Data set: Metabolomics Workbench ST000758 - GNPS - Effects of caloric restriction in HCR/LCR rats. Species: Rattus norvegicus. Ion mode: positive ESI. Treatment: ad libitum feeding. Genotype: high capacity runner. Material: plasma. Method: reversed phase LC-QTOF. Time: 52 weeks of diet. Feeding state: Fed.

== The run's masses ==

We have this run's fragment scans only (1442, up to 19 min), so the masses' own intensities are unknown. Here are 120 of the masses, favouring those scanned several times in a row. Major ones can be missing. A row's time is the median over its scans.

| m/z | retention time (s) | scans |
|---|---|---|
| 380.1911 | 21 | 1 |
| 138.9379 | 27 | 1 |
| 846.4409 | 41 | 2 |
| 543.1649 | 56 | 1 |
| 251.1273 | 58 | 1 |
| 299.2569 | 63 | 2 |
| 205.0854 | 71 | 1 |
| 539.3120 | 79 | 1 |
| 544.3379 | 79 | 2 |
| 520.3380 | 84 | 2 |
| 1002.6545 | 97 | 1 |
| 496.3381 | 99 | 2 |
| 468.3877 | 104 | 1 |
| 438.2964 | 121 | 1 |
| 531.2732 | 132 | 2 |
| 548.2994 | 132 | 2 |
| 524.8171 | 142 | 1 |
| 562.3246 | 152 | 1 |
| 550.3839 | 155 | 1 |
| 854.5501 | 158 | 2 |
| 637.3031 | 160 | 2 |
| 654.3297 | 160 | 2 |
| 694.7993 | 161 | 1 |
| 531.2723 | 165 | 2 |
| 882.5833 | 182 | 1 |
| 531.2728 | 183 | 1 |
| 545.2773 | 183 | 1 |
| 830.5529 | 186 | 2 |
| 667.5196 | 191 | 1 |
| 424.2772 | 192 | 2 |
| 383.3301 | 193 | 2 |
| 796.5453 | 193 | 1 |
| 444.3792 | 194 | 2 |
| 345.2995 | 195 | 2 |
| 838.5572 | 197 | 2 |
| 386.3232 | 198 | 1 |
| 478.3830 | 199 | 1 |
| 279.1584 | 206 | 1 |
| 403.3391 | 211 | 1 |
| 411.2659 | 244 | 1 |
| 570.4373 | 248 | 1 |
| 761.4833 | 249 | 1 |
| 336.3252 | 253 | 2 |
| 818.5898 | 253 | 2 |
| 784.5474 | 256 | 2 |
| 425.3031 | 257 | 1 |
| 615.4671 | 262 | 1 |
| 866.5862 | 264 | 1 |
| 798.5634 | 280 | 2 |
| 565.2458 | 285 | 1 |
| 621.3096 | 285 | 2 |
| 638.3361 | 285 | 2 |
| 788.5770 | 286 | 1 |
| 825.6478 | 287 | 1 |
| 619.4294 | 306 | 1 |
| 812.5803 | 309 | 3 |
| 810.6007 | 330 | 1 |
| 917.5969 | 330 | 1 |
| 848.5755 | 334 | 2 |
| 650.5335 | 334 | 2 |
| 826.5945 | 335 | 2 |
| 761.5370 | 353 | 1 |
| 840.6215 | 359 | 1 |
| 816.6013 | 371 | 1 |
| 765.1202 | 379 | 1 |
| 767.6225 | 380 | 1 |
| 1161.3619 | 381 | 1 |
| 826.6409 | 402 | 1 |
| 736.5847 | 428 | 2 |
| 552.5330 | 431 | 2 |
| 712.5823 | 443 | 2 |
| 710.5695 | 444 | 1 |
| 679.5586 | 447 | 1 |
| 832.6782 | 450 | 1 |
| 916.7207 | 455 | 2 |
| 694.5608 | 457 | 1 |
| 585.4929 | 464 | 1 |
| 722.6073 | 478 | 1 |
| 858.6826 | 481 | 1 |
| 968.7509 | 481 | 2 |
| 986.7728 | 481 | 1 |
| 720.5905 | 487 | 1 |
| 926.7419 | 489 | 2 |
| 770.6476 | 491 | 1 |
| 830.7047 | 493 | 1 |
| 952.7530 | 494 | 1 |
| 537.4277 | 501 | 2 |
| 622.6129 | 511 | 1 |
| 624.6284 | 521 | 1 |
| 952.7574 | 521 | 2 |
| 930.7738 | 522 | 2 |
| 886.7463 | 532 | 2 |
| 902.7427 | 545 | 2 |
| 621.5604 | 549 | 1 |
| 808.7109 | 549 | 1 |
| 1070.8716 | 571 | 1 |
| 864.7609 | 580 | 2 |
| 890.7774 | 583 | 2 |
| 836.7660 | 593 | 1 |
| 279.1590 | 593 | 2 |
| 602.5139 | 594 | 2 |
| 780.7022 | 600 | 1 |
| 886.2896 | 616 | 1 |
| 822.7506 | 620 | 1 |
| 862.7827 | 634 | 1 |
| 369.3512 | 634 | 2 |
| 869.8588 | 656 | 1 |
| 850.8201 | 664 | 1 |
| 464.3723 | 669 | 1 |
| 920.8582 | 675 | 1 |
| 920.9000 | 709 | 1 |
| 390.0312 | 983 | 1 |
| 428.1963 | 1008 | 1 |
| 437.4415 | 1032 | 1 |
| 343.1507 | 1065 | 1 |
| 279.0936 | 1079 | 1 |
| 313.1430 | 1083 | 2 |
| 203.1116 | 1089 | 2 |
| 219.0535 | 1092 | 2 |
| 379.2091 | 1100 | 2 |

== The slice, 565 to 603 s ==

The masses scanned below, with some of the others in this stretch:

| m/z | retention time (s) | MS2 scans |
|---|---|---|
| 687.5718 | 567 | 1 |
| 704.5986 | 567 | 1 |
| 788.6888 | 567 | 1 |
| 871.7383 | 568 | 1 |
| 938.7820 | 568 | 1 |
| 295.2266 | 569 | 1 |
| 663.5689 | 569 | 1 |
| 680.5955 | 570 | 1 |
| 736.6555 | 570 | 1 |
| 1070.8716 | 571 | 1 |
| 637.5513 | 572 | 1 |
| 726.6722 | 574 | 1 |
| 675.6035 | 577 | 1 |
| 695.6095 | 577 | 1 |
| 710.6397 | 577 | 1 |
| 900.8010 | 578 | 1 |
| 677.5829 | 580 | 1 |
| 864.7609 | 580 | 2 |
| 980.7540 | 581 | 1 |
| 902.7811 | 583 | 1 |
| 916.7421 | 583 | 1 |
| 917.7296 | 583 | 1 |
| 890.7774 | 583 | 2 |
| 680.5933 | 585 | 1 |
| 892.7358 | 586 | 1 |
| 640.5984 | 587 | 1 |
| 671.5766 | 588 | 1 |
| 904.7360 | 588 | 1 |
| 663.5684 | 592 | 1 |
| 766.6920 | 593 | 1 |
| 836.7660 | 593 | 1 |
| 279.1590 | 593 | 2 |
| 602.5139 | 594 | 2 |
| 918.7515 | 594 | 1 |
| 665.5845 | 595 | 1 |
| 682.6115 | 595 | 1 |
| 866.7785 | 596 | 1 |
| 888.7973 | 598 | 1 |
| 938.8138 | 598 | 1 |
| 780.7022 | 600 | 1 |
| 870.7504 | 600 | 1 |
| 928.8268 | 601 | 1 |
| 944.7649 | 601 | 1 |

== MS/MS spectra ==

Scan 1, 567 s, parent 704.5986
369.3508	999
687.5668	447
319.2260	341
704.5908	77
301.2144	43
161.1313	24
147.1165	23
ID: Probably CE 20:5;O, C47H74O3, as [M+NH4]+. Confidence 0.88.
Fragment ions: m/z 704.5908 C47H78NO3+ (precursor); m/z 687.5668 C47H75O3+ (NH3 lost); m/z 369.3508 C27H45+; m/z 319.2260 C20H31O3+; m/z 301.2144 C20H29O2+

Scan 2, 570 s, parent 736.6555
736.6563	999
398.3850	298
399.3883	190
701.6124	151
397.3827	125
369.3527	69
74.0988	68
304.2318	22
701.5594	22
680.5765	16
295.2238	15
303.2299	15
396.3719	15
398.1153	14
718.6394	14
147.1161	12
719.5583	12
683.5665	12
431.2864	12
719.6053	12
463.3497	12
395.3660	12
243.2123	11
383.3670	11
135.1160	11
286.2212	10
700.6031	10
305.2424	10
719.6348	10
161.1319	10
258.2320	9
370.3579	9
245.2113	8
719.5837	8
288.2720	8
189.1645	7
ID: Ion formula probably C49H86NO3+.

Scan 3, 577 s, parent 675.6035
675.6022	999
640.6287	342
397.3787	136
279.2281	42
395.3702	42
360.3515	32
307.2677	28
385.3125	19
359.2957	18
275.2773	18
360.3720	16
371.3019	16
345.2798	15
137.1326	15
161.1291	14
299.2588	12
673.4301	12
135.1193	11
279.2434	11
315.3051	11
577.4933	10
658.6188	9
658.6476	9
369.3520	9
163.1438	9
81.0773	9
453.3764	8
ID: Ion formula probably C47H79O2+. A better scan would help confirm this.

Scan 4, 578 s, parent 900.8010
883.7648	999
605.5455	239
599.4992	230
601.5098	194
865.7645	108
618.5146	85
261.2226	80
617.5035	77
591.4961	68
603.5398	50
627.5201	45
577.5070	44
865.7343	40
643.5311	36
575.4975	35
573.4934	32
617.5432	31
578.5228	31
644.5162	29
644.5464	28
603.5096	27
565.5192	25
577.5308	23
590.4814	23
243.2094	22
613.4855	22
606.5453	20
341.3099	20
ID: Ion formula probably C57H106NO6+. A better scan would help confirm this.

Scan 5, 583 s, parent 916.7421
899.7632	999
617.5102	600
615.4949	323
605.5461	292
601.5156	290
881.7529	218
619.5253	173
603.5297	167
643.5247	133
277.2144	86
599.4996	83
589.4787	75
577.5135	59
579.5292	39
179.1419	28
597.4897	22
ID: Ion formula probably C59H98NO6+. A better scan would help confirm this.

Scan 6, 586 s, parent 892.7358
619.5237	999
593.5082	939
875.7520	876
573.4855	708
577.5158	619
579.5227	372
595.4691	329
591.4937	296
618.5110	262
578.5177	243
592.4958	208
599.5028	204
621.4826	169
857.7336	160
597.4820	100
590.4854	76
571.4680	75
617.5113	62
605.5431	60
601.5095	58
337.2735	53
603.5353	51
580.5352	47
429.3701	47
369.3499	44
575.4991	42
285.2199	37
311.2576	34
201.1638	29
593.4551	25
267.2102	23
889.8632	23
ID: Ion formula probably C57H98NO6+. A better scan would help confirm this.

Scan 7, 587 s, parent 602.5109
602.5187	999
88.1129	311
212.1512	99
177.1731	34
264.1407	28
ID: Ion formula probably C38H68NO4+. A better scan would help confirm this. Confidence 0.60.
Fragment ions: m/z 602.5187 C38H68NO4+ (precursor); m/z 88.1129 C5H14N+

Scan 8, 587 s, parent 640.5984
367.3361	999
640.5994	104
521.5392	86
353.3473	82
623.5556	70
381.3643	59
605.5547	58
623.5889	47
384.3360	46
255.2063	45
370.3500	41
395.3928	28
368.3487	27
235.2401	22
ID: C43H78NO2+; most likely C43H74O2 as [M+NH4]+. No structure assigned. A better scan would help confirm this. Confidence 0.88.
Fragment ions: m/z 640.5994 C43H78NO2+ (precursor); m/z 367.3361 C27H43+

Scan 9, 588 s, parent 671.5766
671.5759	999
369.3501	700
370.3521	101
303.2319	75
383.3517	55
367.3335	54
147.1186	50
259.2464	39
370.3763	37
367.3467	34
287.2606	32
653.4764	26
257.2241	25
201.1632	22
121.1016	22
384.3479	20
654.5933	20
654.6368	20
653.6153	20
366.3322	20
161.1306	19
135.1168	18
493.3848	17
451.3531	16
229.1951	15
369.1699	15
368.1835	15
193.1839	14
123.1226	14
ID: Tentatively the lipid CE 20:5 (C47H74O2, [M+H]+). Confidence 0.64.
Fragment ions: m/z 671.5759 C47H75O2+ (precursor); m/z 369.3501 C27H45+; m/z 367.3335 C27H43+; m/z 303.2319 C20H31O2+

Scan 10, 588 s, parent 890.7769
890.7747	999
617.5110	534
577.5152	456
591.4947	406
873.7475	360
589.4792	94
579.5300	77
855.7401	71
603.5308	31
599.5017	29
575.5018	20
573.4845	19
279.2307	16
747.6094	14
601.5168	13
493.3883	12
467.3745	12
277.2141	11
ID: Ion formula probably C55H104NO7+.
Fragment ions: m/z 890.7747 C55H104NO7+ (precursor); m/z 855.7401 C55H99O6+ (H2O + NH3 lost); m/z 617.5110 C39H69O5+; m/z 603.5308 C39H71O4+; m/z 591.4947 C37H67O5+; m/z 589.4792 C37H65O5+; m/z 577.5152 C37H69O4+

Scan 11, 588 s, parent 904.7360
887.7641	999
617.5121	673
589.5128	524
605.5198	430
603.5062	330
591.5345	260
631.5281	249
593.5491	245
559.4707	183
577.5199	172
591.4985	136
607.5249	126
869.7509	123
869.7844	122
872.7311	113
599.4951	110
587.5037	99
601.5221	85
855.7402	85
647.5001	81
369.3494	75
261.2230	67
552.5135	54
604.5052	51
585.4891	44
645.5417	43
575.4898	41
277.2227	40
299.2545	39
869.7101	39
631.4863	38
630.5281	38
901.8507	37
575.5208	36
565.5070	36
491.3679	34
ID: Ion formula probably C58H98NO6+.

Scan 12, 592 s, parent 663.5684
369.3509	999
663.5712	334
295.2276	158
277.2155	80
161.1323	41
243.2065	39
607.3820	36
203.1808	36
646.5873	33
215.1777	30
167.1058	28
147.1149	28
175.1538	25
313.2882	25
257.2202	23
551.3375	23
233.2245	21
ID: C45H75O3+; most likely C45H74O3 as [M+H]+. No structure assigned. Confidence 0.98. Class: Steroids and steroid derivatives.
Ranked candidates for C45H74O3 [M+H]+: CCCCCc1oc(CCCCCCC(=O)OC2CCC3(C)C(=CCC4C3CCC3(C)C(C(C)CCCC(C)C)CCC43)C2)c(C)c1C, p=14%; none of these, p=86%
Fragment ions: m/z 663.5712 C45H75O3+ (precursor); m/z 369.3509 C27H45+; m/z 295.2276 C18H31O3+; m/z 277.2155 C18H29O2+; m/z 161.1323 C12H17+

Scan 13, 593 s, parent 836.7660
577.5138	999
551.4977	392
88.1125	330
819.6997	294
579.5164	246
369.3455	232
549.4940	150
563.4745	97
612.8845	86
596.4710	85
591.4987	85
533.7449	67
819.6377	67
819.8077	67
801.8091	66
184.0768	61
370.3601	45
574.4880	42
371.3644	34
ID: Ion formula C52H102NO6+; adduct and structure open. A better scan would help confirm this.

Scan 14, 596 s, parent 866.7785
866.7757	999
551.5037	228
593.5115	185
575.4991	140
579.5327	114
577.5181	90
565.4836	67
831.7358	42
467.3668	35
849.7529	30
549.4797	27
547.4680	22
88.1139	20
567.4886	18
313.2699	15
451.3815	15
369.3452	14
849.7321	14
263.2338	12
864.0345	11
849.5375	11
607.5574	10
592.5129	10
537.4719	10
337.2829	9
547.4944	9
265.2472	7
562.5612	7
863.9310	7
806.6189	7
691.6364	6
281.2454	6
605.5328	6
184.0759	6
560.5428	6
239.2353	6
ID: Ion formula probably C53H104NO7+.
Fragment ions: m/z 866.7757 C53H104NO7+ (precursor); m/z 849.7529 C53H101O7+ (NH3 lost); m/z 593.5115 C37H69O5+; m/z 592.5129 C33H70NO7+; m/z 579.5327 C37H71O4+; m/z 577.5181 C37H69O4+; m/z 565.4836 C35H65O5+; m/z 551.5037 C35H67O4+

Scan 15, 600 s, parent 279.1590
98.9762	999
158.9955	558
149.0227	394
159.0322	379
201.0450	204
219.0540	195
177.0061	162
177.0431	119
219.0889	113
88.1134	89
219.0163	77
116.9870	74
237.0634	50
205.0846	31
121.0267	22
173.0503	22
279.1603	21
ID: Reads as calcium adduct ion (CaC10H27N2O4+). Confidence 0.73.

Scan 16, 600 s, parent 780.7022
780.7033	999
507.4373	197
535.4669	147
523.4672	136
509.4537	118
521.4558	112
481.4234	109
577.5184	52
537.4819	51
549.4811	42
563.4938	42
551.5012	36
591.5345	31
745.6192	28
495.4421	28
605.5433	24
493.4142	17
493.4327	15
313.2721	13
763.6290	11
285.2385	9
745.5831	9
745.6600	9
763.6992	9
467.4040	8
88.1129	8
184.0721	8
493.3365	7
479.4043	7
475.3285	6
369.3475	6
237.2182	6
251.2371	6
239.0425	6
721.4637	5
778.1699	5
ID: Ion formula C48H94NO6+; adduct and structure open. A better scan would help confirm this.

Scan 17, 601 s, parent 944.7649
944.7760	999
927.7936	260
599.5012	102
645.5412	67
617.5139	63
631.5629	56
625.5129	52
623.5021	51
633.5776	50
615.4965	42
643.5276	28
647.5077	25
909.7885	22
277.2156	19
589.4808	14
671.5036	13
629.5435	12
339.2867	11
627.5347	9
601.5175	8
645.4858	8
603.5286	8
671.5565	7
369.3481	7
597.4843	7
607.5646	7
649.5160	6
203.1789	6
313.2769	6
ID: Ion formula probably C61H102NO6+. Confidence 0.75.
Fragment ions: m/z 944.7760 C61H102NO6+ (precursor); m/z 671.5036 C45H67O4+; m/z 645.5412 C41H73O5+; m/z 643.5276 C41H71O5+; m/z 633.5776 C41H77O4+; m/z 631.5629 C41H75O4+; m/z 623.5021 C41H67O4+; m/z 617.5139 C39H69O5+; m/z 615.4965 C39H67O5+; m/z 599.5012 C39H67O4+; m/z 589.4808 C37H65O5+; m/z 277.2156 C18H29O2+

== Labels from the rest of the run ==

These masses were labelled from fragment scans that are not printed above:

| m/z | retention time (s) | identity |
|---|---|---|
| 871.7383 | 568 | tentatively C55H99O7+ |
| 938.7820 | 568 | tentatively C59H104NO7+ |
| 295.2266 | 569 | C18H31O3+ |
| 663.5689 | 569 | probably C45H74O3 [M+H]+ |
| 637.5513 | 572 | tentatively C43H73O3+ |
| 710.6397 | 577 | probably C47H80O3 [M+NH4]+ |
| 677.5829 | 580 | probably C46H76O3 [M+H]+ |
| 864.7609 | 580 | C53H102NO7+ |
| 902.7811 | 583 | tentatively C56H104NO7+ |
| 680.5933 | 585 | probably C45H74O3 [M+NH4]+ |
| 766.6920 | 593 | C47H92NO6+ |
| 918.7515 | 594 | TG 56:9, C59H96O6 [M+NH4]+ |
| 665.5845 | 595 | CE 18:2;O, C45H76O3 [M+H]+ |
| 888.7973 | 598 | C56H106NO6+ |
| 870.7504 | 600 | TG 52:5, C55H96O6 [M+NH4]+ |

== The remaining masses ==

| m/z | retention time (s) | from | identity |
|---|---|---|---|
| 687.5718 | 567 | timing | probably [M+H]+ of the molecule that gives 704.5986 (likely CE 20:5;O) |
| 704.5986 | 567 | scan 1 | likely CE 20:5;O, C47H74O3 [M+NH4]+ |
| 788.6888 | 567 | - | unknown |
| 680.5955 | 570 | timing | probably [M+NH4]+ of the molecule that gives 663.5689 (C45H74O3) |
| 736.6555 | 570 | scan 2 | tentatively C49H86NO3+ |
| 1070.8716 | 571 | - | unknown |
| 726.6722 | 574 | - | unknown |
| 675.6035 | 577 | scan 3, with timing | probably [M+H-H2O]+ of the molecule that gives 710.6397 (C47H80O3) |
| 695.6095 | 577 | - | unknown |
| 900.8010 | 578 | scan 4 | tentatively C57H106NO6+ |
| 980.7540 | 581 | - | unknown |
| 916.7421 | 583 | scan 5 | tentatively C59H98NO6+ |
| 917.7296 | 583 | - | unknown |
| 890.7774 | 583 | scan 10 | tentatively C55H104NO7+ |
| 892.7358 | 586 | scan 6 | tentatively C57H98NO6+ |
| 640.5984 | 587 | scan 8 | probably C43H74O2 [M+NH4]+ |
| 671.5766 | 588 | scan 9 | tentatively CE 20:5, C47H74O2 [M+H]+ |
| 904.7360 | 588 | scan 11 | tentatively C58H98NO6+ |
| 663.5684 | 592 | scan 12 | probably C45H74O3 [M+H]+ |
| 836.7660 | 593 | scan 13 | probably C52H102NO6+ |
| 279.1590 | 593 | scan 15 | probably a calcium adduct ion |
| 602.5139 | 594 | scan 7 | tentatively C38H68NO4+ |
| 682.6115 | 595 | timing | probably [M+NH4]+ of the molecule that gives 665.5845 (CE 18:2;O) |
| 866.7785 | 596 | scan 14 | tentatively C53H104NO7+ |
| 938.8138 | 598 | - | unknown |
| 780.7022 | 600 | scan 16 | probably C48H94NO6+ |
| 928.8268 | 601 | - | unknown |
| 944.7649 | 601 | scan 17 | tentatively C61H102NO6+ |

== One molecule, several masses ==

- At 567 s, 2 masses probably come from one molecule, likely CE 20:5;O (C47H74O3): 704.5986 [M+NH4]+ and 687.5718 [M+H]+.
- At 569 s, 2 masses probably come from one molecule, C45H74O3: 663.5689 [M+H]+ and 680.5955 [M+NH4]+.
- At 577 s, 2 masses probably come from one molecule, C47H80O3: 710.6397 [M+NH4]+ and 675.6035 [M+H-H2O]+.
- At 595 s, 2 masses probably come from one molecule, CE 18:2;O (C45H76O3): 665.5845 [M+H]+ and 682.6115 [M+NH4]+.